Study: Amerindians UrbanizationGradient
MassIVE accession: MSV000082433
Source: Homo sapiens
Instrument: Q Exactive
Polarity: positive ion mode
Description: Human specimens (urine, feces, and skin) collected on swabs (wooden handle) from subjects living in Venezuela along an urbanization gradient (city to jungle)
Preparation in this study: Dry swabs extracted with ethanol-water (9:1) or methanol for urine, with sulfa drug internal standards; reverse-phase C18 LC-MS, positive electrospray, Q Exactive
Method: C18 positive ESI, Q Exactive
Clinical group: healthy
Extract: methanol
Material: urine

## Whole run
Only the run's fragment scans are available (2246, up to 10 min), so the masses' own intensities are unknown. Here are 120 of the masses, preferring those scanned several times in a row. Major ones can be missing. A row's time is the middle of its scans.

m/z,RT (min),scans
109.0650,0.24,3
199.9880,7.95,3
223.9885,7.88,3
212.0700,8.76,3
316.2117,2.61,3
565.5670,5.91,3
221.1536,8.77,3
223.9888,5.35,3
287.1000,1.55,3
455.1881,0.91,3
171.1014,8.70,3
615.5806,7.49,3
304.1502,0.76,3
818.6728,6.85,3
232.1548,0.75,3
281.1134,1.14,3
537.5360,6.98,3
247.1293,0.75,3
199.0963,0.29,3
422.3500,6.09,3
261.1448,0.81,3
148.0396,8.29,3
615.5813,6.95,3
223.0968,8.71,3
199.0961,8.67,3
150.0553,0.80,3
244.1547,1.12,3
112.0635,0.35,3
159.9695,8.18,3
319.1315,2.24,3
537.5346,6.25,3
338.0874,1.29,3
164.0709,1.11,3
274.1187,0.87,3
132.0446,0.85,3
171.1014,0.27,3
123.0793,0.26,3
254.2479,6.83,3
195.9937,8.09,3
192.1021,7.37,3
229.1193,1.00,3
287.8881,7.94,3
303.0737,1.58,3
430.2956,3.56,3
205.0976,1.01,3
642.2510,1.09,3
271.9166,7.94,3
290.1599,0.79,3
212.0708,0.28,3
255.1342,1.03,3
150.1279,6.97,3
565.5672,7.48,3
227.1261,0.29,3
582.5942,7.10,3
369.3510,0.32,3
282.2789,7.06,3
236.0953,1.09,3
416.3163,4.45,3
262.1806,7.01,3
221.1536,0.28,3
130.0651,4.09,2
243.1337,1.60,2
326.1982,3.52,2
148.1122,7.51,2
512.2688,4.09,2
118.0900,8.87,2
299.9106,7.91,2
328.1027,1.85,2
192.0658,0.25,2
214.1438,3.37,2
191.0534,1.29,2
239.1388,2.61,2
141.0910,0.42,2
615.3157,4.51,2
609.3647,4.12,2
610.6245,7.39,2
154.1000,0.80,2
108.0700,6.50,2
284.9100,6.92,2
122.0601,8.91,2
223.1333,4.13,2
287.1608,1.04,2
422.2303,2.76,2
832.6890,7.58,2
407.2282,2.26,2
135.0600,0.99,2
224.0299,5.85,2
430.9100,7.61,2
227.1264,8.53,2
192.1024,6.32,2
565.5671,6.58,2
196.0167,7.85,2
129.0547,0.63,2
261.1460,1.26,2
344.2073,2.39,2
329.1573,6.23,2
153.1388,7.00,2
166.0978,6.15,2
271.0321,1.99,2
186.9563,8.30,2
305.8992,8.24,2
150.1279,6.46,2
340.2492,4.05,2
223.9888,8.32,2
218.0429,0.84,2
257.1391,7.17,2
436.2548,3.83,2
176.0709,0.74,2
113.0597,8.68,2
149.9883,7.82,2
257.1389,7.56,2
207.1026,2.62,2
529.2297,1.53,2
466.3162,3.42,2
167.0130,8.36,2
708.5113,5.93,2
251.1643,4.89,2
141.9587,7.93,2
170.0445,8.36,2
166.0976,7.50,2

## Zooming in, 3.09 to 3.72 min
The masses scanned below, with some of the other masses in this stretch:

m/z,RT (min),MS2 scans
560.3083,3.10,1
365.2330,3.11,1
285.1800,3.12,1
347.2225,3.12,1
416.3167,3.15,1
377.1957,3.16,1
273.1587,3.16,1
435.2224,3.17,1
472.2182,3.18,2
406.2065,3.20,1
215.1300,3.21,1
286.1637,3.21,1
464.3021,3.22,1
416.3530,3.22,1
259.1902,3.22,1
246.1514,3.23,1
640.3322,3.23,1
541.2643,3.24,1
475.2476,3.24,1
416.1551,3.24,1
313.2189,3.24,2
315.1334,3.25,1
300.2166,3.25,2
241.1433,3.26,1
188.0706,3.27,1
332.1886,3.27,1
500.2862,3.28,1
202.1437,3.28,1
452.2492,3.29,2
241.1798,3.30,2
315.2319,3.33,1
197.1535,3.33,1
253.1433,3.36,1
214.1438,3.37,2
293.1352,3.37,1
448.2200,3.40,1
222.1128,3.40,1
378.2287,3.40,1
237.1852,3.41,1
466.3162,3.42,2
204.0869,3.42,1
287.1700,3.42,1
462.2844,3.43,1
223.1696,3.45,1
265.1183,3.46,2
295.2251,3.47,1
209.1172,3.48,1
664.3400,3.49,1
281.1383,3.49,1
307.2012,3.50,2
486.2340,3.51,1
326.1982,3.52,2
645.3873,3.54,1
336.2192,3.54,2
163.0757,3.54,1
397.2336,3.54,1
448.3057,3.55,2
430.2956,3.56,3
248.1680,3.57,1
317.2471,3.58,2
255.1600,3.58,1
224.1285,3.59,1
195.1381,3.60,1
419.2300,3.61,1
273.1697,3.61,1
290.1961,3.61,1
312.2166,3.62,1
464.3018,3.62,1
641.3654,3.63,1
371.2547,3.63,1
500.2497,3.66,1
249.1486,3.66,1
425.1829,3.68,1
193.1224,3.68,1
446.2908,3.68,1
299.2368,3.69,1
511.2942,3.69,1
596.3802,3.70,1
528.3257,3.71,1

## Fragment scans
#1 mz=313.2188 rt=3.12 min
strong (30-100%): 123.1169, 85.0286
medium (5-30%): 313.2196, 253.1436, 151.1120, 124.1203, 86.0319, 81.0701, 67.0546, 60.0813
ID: By mass alone: 123.1169 C9H15+, 85.0286 C4H5O2+, 81.0701 C6H9+, 67.0546 C5H7+, 60.0813 C3H10N+.

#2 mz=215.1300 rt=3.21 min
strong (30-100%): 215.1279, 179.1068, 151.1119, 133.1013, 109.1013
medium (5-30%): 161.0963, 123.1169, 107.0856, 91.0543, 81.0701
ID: By mass alone: 123.1169 C9H15+, 109.1013 C8H13+, 107.0856 C8H11+, 81.0701 C6H9+.

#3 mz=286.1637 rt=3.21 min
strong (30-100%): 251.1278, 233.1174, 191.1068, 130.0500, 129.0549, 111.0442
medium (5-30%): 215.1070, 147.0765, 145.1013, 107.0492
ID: Ion formula probably C14H24NO5+. A better scan would help confirm this.
Peak assignments:
  251.1278 C14H19O4+ loss of H2O + NH3
  233.1174 C14H17O3+ loss of 2 H2O + NH3
  215.1070 C14H15O2+
  191.1068 C12H15O2+
  145.1013 C11H13+
  129.0549 C6H9O3+
  111.0442 C6H7O2+
  107.0492 C7H7O+

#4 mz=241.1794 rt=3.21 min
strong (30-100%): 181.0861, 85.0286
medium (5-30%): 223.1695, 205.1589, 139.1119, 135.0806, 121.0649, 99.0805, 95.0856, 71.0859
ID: Composition C14H25O3+; not identified further.
Peak assignments:
  223.1695 C14H23O2+ loss of H2O
  205.1589 C14H21O+ loss of 2 H2O
  139.1119 C9H15O+
  121.0649 C8H9O+
  99.0805 C6H11O+
  95.0856 C7H11+
  85.0286 C4H5O2+
  71.0859 C5H11+

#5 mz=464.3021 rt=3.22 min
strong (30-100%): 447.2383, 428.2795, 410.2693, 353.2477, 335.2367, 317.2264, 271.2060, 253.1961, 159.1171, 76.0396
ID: Composition C26H42NO6+; not identified further. Likely class: Steroids and steroid derivatives.
Peak assignments:
  428.2795 C26H38NO4+ loss of 2 H2O
  410.2693 C26H36NO3+ loss of 3 H2O
  353.2477 C24H33O2+
  335.2367 C24H31O+
  317.2264 C24H29+
  271.2060 C19H27O+
  253.1961 C19H25+
  159.1171 C12H15+
  76.0396 C2H6NO2+

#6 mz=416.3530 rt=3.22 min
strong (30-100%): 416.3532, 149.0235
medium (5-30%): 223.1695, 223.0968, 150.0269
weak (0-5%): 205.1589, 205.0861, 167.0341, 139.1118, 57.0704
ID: Ion formula probably C27H46NO2+. A better scan would help confirm this. Some main peaks are unassigned, so the spectrum may be mixed.

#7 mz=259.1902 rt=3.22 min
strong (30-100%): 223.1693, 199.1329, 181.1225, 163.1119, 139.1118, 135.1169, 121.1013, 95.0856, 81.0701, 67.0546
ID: Ion formula probably C14H27O4+.
Peak assignments:
  223.1693 C14H23O2+ loss of 2 H2O
  199.1329 C11H19O3+ loss of C3H8O
  181.1225 C11H17O2+
  163.1119 C11H15O+
  139.1118 C9H15O+
  135.1169 C10H15+
  121.1013 C9H13+
  95.0856 C7H11+
  81.0701 C6H9+
  67.0546 C5H7+

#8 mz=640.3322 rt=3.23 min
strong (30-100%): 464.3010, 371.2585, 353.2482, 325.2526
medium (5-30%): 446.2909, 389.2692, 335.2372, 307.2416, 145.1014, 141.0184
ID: C32H50NO12+; most likely C32H49NO12 as [M+H]+. No structure assigned. Likely class: Steroids and steroid derivatives.
Peak assignments:
  464.3010 C26H42NO6+
  446.2909 C26H40NO5+
  389.2692 C24H37O4+
  371.2585 C24H35O3+
  353.2482 C24H33O2+
  335.2372 C24H31O+
  325.2526 C23H33O+
  307.2416 C23H31+
  145.1014 C11H13+
  141.0184 C6H5O4+

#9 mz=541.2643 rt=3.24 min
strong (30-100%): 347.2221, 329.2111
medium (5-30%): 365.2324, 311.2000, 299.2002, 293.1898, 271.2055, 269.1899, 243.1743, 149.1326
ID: Tentatively CC12CCC(OC3OC(C(=O)O)C(O)C(O)C3O)CC1CCC1C2C(=O)CC2(C)C1CCC2(O)C(=O)CO or a related isomer (C27H40O11, [M+H]+). Likely class: Steroids and steroid derivatives.
Peak assignments:
  365.2324 C21H33O5+
  347.2221 C21H31O4+
  329.2111 C21H29O3+
  311.2000 C21H27O2+
  299.2002 C20H27O2+
  293.1898 C21H25O+
  271.2055 C19H27O+
  269.1899 C19H25O+
  243.1743 C17H23O+
  149.1326 C11H17+
Possible structures for C27H40O11 [M+H]+ (probability):
  CC12CCC(OC3OC(C(=O)O)C(O)C(O)C3O)CC1CCC1C2C(=O)CC2(C)C1CCC2(O)C(=O)CO, p=0.33
  CC12CCC(O)CC1CCC1C2C(=O)CC2(C)C1CCC2(O)C(=O)COC1OC(C(=O)O)C(O)C(O)C1O, p=0.23
  something else, p=0.44

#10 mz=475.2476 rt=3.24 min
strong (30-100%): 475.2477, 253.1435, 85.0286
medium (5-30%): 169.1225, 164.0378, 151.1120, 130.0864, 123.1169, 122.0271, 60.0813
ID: C22H39N2O7S+; most likely C22H38N2O7S as [M+H]+. No structure assigned.
Peak assignments:
  475.2477 C22H39N2O7S+ (precursor)
  253.1435 C14H21O4+
  169.1225 C10H17O2+
  164.0378 C5H10NO3S+
  151.1120 C10H15O+
  130.0864 C6H12NO2+
  123.1169 C9H15+
  122.0271 C3H8NO2S+
  85.0286 C4H5O2+
  60.0813 C3H10N+
Possible structures for C22H38N2O7S [M+H]+ (probability):
  CCCCCC=CC(CC(=O)OC(CC(=O)[O-])C[N+](C)(C)C)SCC(NC(C)=O)C(=O)O (in silico), p=0.15
  something else, p=0.85

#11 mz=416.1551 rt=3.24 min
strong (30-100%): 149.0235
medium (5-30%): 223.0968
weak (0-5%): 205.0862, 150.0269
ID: Tentatively CCCCOC(=O)c1ccccc1C(=O)OC1OC(C(=O)O)C(O)C(O)C1O or a related isomer (C18H22O10, [M+NH4]+). Likely class: Organooxygen compounds.
Peak assignments:
  223.0968 C12H15O4+
  149.0235 C8H5O3+

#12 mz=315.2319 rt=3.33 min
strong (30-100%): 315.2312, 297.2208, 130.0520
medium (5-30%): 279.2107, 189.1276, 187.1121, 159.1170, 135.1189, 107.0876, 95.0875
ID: Composition C21H31O2+; not identified further. Likely class: Steroids and steroid derivatives.
Peak assignments:
  315.2312 C21H31O2+ (precursor)
  297.2208 C21H29O+ loss of H2O
  279.2107 C21H27+ loss of 2 H2O
  189.1276 C13H17O+
  187.1121 C13H15O+
  159.1170 C12H15+

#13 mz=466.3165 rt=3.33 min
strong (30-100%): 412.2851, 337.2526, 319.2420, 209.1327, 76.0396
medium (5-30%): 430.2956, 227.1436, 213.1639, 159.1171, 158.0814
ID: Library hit: glycocholic acid; C26H43NO6; [M+H]+; CC(CCC(=O)NCC(=O)O)C1CCC2C3C(O)CC4CC(O)CCC4(C)C3CC(O)C12C.
Peak assignments:
  430.2956 C26H40NO4+ loss of 2 H2O
  412.2851 C26H38NO3+ loss of 3 H2O
  337.2526 C24H33O+
  319.2420 C24H31+
  227.1436 C16H19O+
  213.1639 C16H21+
  209.1327 C16H17+
  159.1171 C12H15+
  158.0814 C7H12NO3+
  76.0396 C2H6NO2+

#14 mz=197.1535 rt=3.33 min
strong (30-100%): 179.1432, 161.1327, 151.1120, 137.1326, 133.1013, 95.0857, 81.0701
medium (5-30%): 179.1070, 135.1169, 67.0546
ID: Composition C12H21O2+; not identified further.
Peak assignments:
  179.1432 C12H19O+ loss of H2O
  161.1327 C12H17+ loss of 2 H2O
  151.1120 C10H15O+ loss of C2H6O
  137.1326 C10H17+ loss of C2H4O2
  135.1169 C10H15+ loss of C2H6O2
  133.1013 C10H13+
  95.0857 C7H11+
  81.0701 C6H9+
  67.0546 C5H7+

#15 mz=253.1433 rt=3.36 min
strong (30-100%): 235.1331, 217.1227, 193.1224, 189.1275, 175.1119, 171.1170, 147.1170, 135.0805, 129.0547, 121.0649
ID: Composition C14H21O4+; not identified further.
Peak assignments:
  235.1331 C14H19O3+ loss of H2O
  217.1227 C14H17O2+ loss of 2 H2O
  193.1224 C12H17O2+ loss of C2H4O2
  189.1275 C13H17O+ loss of CH2O2 + H2O
  175.1119 C12H15O+ loss of C2H6O3
  171.1170 C13H15+
  147.1170 C11H15+
  135.0805 C9H11O+
  129.0547 C6H9O3+
  121.0649 C8H9O+

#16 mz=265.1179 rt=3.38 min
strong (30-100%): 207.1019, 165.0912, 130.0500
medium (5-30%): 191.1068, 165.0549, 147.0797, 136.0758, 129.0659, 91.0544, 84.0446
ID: [M+H]+ of C13H16N2O4, probably Phenylacetylglutamine, NC(=O)CCC(NC(=O)Cc1ccccc1)C(=O)O. Likely class: Carboxylic acids and derivatives. A better scan would help confirm this.
Peak assignments:
  207.1019 C12H15O3+ loss of CH2N2O
  191.1068 C12H15O2+ loss of CH2N2O2
  165.0912 C10H13O2+
  165.0549 C9H9O3+
  147.0797 C10H11O+
  136.0758 C8H10NO+
  130.0500 C5H8NO3+
  129.0659 C5H9N2O2+
  91.0544 C7H7+ benzyl/tropylium
  84.0446 C4H6NO+
Possible structures for C13H16N2O4 [M+H]+ (probability):
  Phenylacetylglutamine, NC(=O)CCC(NC(=O)Cc1ccccc1)C(=O)O, p=0.79
  something else, p=0.21

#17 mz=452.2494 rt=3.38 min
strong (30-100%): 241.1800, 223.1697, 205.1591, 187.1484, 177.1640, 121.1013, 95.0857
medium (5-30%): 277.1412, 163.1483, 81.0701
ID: C20H38NO10+; most likely C20H34O10 as [M+NH4]+. No structure assigned.
Peak assignments:
  241.1800 C14H25O3+
  223.1697 C14H23O2+
  205.1591 C14H21O+
  187.1484 C14H19+
  177.1640 C13H21+
  163.1483 C12H19+
  121.1013 C9H13+
  95.0857 C7H11+
  81.0701 C6H9+

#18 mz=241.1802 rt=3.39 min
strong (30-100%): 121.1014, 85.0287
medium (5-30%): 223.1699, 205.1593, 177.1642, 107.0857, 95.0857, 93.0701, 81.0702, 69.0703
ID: Composition C14H25O3+; not identified further.
Peak assignments:
  223.1699 C14H23O2+ loss of H2O
  205.1593 C14H21O+ loss of 2 H2O
  177.1642 C13H21+ loss of CH2O2 + H2O
  121.1014 C9H13+
  107.0857 C8H11+
  95.0857 C7H11+
  93.0701 C7H9+
  85.0287 C4H5O2+
  81.0702 C6H9+
  69.0703 C5H9+

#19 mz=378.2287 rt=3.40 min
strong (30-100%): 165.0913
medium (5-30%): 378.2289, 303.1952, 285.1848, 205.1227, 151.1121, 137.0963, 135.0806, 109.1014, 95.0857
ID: Composition C21H32NO5+; not identified further.
Peak assignments:
  378.2289 C21H32NO5+ (precursor)
  303.1952 C19H27O3+ loss of C2H5NO2
  285.1848 C19H25O2+ loss of C2H7NO3
  205.1227 C13H17O2+
  165.0913 C10H13O2+
  151.1121 C10H15O+
  137.0963 C9H13O+
  135.0806 C9H11O+
  109.1014 C8H13+
  95.0857 C7H11+

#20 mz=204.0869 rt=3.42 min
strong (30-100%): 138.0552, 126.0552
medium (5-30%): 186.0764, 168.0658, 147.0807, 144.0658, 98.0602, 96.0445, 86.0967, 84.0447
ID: Composition C8H14NO5+; not identified further. Likely class: Organooxygen compounds.
Peak assignments:
  186.0764 C8H12NO4+ loss of H2O
  168.0658 C8H10NO3+ loss of 2 H2O
  144.0658 C6H10NO3+ loss of C2H4O2
  138.0552 C7H8NO2+
  126.0552 C6H8NO2+ loss of C2H6O3
  98.0602 C5H8NO+
  96.0445 C5H6NO+
  86.0967 C5H12N+
  84.0447 C4H6NO+

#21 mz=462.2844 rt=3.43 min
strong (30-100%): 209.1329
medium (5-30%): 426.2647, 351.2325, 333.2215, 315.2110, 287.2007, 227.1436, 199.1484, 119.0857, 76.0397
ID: C26H40NO6+; most likely C26H39NO6 as [M+H]+. No structure assigned.
Peak assignments:
  426.2647 C26H36NO4+ loss of 2 H2O
  351.2325 C24H31O2+
  333.2215 C24H29O+
  315.2110 C24H27+
  287.2007 C19H27O2+
  227.1436 C16H19O+
  209.1329 C16H17+
  199.1484 C15H19+
  119.0857 C9H11+
  76.0397 C2H6NO2+
Possible structures for C26H39NO6 [M+H]+ (probability):
  CC(CCC(=O)NCC(=O)O)C1CCC2C3C(O)CC4=CC(=O)CCC4(C)C3CC(O)C12C (in silico), p=0.10
  something else, p=0.90

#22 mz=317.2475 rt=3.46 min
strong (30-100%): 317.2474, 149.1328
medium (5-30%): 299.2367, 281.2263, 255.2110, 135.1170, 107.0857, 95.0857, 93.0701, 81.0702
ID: Composition C21H33O2+; not identified further.
Peak assignments:
  317.2474 C21H33O2+ (precursor)
  299.2367 C21H31O+ loss of H2O
  281.2263 C21H29+ loss of 2 H2O
  255.2110 C19H27+ loss of C2H6O2
  149.1328 C11H17+
  135.1170 C10H15+
  107.0857 C8H11+
  95.0857 C7H11+
  93.0701 C7H9+
  81.0702 C6H9+

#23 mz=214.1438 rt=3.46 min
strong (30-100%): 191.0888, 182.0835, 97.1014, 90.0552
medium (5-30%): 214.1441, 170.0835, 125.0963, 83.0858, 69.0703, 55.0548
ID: Composition C11H20NO3+; not identified further. Likely class: Carboxylic acids and derivatives.
Peak assignments:
  214.1441 C11H20NO3+ (precursor)
  125.0963 C8H13O+ loss of C3H7NO2
  97.1014 C7H13+
  90.0552 C3H8NO2+
  83.0858 C6H11+
  69.0703 C5H9+
  55.0548 C4H7+

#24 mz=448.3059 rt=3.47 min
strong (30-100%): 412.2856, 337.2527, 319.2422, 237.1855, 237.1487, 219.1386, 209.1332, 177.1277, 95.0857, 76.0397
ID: Composition C26H42NO5+; not identified further. Likely class: Steroids and steroid derivatives.
Peak assignments:
  412.2856 C26H38NO3+ loss of 2 H2O
  337.2527 C24H33O+
  319.2422 C24H31+
  237.1855 C15H25O2+
  237.1487 C14H21O3+
  219.1386 C14H19O2+
  209.1332 C16H17+
  177.1277 C12H17O+
  95.0857 C7H11+
  76.0397 C2H6NO2+

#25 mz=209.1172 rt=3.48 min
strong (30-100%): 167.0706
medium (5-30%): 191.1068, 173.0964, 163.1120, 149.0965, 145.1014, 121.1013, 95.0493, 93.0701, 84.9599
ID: Composition C12H17O3+; not identified further.
Peak assignments:
  191.1068 C12H15O2+ loss of H2O
  173.0964 C12H13O+ loss of 2 H2O
  167.0706 C9H11O3+ loss of C3H6
  163.1120 C11H15O+ loss of CH2O2
  149.0965 C10H13O+ loss of C2H4O2
  145.1014 C11H13+ loss of CH2O2 + H2O
  121.1013 C9H13+ loss of C3H4O3
  95.0493 C6H7O+
  93.0701 C7H9+

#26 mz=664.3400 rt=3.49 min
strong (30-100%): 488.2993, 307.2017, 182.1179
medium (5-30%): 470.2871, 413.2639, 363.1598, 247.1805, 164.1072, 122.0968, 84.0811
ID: By mass alone: 122.0968 C8H12N+, 84.0811 C5H10N+.

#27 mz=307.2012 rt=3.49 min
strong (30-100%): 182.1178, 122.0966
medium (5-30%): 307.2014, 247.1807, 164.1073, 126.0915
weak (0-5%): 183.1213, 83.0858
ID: Ion formula probably C17H27N2O3+.
Peak assignments:
  307.2014 C17H27N2O3+ (precursor)
  247.1807 C15H23N2O+ loss of C2H4O2
  182.1178 C10H16NO2+
  164.1073 C10H14NO+
  126.0915 C7H12NO+
  122.0966 C8H12N+
  83.0858 C6H11+

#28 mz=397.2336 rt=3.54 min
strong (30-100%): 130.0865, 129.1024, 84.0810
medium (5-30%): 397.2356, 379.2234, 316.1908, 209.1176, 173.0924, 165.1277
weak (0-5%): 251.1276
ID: C20H33N2O6+; most likely C20H32N2O6 as [M+H]+. No structure assigned.
Peak assignments:
  397.2356 C20H33N2O6+ (precursor)
  379.2234 C20H31N2O5+ loss of H2O
  316.1908 C19H26NO3+
  251.1276 C14H19O4+
  209.1176 C12H17O3+
  173.0924 C7H13N2O3+
  165.1277 C11H17O+
  130.0865 C6H12NO2+
  129.1024 C6H13N2O+
  84.0810 C5H10N+

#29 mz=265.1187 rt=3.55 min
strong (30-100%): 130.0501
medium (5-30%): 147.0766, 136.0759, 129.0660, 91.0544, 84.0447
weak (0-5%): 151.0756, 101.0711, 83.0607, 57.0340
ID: Phenylacetylglutamine, C13H16N2O4, [M+H]+, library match (level 2). SMILES NC(=O)CCC(NC(=O)Cc1ccccc1)C(=O)O. Compound class: Organic acids and derivatives / Carboxylic acids and derivatives.
Peak assignments:
  147.0766 C5H11N2O3+
  136.0759 C8H10NO+
  130.0501 C5H8NO3+
  129.0660 C5H9N2O2+
  101.0711 C4H9N2O+
  91.0544 C7H7+ benzyl/tropylium
  84.0447 C4H6NO+
  83.0607 C4H7N2+

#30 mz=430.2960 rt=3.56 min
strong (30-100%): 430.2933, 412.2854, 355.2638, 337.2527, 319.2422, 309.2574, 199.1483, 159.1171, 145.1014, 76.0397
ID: Composition C26H40NO4+; not identified further.
Peak assignments:
  430.2933 C26H40NO4+ (precursor)
  412.2854 C26H38NO3+ loss of H2O
  355.2638 C24H35O2+ loss of C2H5NO2
  337.2527 C24H33O+ loss of C2H7NO3
  319.2422 C24H31+
  309.2574 C23H33+
  199.1483 C15H19+
  159.1171 C12H15+
  145.1014 C11H13+
  76.0397 C2H6NO2+

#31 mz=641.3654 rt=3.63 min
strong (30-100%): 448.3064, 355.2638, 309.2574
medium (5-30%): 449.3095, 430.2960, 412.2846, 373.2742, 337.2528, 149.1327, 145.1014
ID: C32H53N2O11+; most likely C32H49NO11 as [M+NH4]+. No structure assigned. Likely class: Steroids and steroid derivatives.
Peak assignments:
  448.3064 C26H42NO5+
  430.2960 C26H40NO4+
  412.2846 C26H38NO3+
  373.2742 C24H37O3+
  355.2638 C24H35O2+
  337.2528 C24H33O+
  309.2574 C23H33+
  149.1327 C11H17+
  145.1014 C11H13+
Possible structures for C32H49NO11 [M+NH4]+ (probability):
  CC(CCC(=O)NCC(=O)O)C1CCC2C3CCC4CC(OC(=O)C(O)C(O)C(O)C(O)C=O)CCC4(C)C3CC(=O)C12C (in silico), p=0.08
  CC(CCC(=O)NCC(=O)O)C1CCC2C3CCC4CC(OC5OC(C(=O)O)C(O)C(O)C5O)CCC4(C)C3CC(=O)C12C (in silico), p=0.06
  something else, p=0.86

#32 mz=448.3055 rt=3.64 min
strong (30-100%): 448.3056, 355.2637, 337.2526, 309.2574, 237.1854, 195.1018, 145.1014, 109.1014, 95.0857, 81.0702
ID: Composition C26H42NO5+; not identified further.
Peak assignments:
  448.3056 C26H42NO5+ (precursor)
  355.2637 C24H35O2+ loss of C2H7NO3
  337.2526 C24H33O+
  309.2574 C23H33+
  237.1854 C15H25O2+
  195.1018 C11H15O3+
  145.1014 C11H13+
  109.1014 C8H13+
  95.0857 C7H11+
  81.0702 C6H9+

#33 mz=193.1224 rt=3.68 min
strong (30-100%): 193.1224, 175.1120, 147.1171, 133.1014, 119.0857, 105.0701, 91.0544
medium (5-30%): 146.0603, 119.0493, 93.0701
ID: Composition C12H17O2+; not identified further. Possibly formed in the source.
Peak assignments:
  193.1224 C12H17O2+ (precursor)
  175.1120 C12H15O+ loss of H2O
  147.1171 C11H15+ loss of CH2O2
  133.1014 C10H13+ loss of C2H4O2
  119.0857 C9H11+ loss of C3H6O2
  119.0493 C8H7O+ loss of C4H10O
  105.0701 C8H9+ loss of C4H8O2
  93.0701 C7H9+
  91.0544 C7H7+

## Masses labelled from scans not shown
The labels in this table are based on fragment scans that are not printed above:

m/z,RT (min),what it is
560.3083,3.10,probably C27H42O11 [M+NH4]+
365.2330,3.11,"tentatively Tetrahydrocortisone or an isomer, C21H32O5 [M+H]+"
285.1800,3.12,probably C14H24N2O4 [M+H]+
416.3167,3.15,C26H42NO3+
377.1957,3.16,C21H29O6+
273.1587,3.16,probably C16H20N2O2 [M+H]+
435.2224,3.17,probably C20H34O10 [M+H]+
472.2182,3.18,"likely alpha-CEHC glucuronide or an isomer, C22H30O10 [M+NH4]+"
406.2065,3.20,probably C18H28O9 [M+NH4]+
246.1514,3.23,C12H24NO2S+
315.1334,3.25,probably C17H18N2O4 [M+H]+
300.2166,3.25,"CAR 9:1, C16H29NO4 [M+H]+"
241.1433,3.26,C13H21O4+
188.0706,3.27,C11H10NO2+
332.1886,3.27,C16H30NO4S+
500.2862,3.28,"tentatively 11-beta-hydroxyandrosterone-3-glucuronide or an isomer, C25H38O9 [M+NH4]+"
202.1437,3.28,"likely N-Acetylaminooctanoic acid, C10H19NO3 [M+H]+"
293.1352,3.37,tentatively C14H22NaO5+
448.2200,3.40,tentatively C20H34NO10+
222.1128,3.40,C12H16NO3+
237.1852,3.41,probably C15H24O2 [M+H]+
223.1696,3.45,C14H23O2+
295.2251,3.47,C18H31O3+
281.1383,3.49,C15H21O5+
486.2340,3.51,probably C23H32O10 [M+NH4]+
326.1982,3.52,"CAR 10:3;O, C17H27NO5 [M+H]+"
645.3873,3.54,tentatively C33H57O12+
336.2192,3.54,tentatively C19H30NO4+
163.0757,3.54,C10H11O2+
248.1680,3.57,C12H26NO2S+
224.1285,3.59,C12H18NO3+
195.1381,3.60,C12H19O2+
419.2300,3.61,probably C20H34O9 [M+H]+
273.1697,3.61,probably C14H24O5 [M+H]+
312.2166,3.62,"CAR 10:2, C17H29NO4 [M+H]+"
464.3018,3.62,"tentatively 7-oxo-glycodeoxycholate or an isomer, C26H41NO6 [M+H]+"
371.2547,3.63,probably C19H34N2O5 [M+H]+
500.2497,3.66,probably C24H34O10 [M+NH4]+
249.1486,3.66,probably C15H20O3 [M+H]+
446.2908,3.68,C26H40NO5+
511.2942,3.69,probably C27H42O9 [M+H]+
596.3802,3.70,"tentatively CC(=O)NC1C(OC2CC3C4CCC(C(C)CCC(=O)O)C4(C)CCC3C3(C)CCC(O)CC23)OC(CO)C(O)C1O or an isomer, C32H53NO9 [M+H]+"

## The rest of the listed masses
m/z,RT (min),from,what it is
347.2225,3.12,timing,probably [M+H-H2O]+ of the molecule that gives 365.2330 (tentatively Tetrahydrocortisone or an isomer)
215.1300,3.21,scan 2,no label
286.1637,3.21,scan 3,tentatively C14H24NO5+
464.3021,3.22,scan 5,C26H42NO6+
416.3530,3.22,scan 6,tentatively C27H46NO2+ (the spectrum may be mixed)
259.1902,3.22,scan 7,tentatively C14H27O4+
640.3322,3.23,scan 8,probably C32H49NO12 [M+H]+
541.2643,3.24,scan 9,"tentatively CC12CCC(OC3OC(C(=O)O)C(O)C(O)C3O)CC1CCC1C2C(=O)CC2(C)C1CCC2(O)C(=O)CO or an isomer, C27H40O11 [M+H]+"
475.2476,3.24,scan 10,probably C22H38N2O7S [M+H]+
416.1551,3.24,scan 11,"tentatively CCCCOC(=O)c1ccccc1C(=O)OC1OC(C(=O)O)C(O)C(O)C1O or an isomer, C18H22O10 [M+NH4]+, usually a lab contaminant"
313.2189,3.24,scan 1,no label
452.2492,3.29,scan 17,probably C20H34O10 [M+NH4]+
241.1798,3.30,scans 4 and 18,C14H25O3+
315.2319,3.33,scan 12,C21H31O2+
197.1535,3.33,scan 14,C12H21O2+
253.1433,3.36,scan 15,C14H21O4+
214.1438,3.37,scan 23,C11H20NO3+
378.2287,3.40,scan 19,C21H32NO5+
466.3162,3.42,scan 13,"putatively glycocholic acid, C26H43NO6 [M+H]+"
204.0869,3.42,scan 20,C8H14NO5+
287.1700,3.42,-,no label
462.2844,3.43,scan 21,probably C26H39NO6 [M+H]+
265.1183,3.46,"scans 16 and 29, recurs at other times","likely Phenylacetylglutamine, C13H16N2O4 [M+H]+ (perhaps background, or a peak's tail)"
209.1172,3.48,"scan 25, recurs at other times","C12H17O3+ (perhaps background, or a peak's tail)"
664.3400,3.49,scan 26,no label
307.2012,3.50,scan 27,tentatively C17H27N2O3+
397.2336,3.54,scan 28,probably C20H32N2O6 [M+H]+
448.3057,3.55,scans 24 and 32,C26H42NO5+
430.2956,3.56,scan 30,C26H40NO4+
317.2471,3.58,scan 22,C21H33O2+
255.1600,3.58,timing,probably [M+H-H2O]+ of the molecule that gives 273.1697 (C14H24O5)
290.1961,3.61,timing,probably [M+NH4]+ of the molecule that gives 273.1697 (C14H24O5)
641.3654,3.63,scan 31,probably C32H49NO11 [M+NH4]+
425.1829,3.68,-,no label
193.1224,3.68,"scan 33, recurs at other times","C12H17O2+ (perhaps background, or a peak's tail)"
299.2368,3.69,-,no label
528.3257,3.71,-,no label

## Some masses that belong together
- At 3.11 min, 2 masses probably come from one molecule, tentatively Tetrahydrocortisone or an isomer (C21H32O5): 365.2330 [M+H]+ and 347.2225 [M+H-H2O]+.
- At 3.61 min, 3 masses probably come from one molecule, C14H24O5: 273.1697 [M+H]+, 290.1961 [M+NH4]+ and 255.1600 [M+H-H2O]+.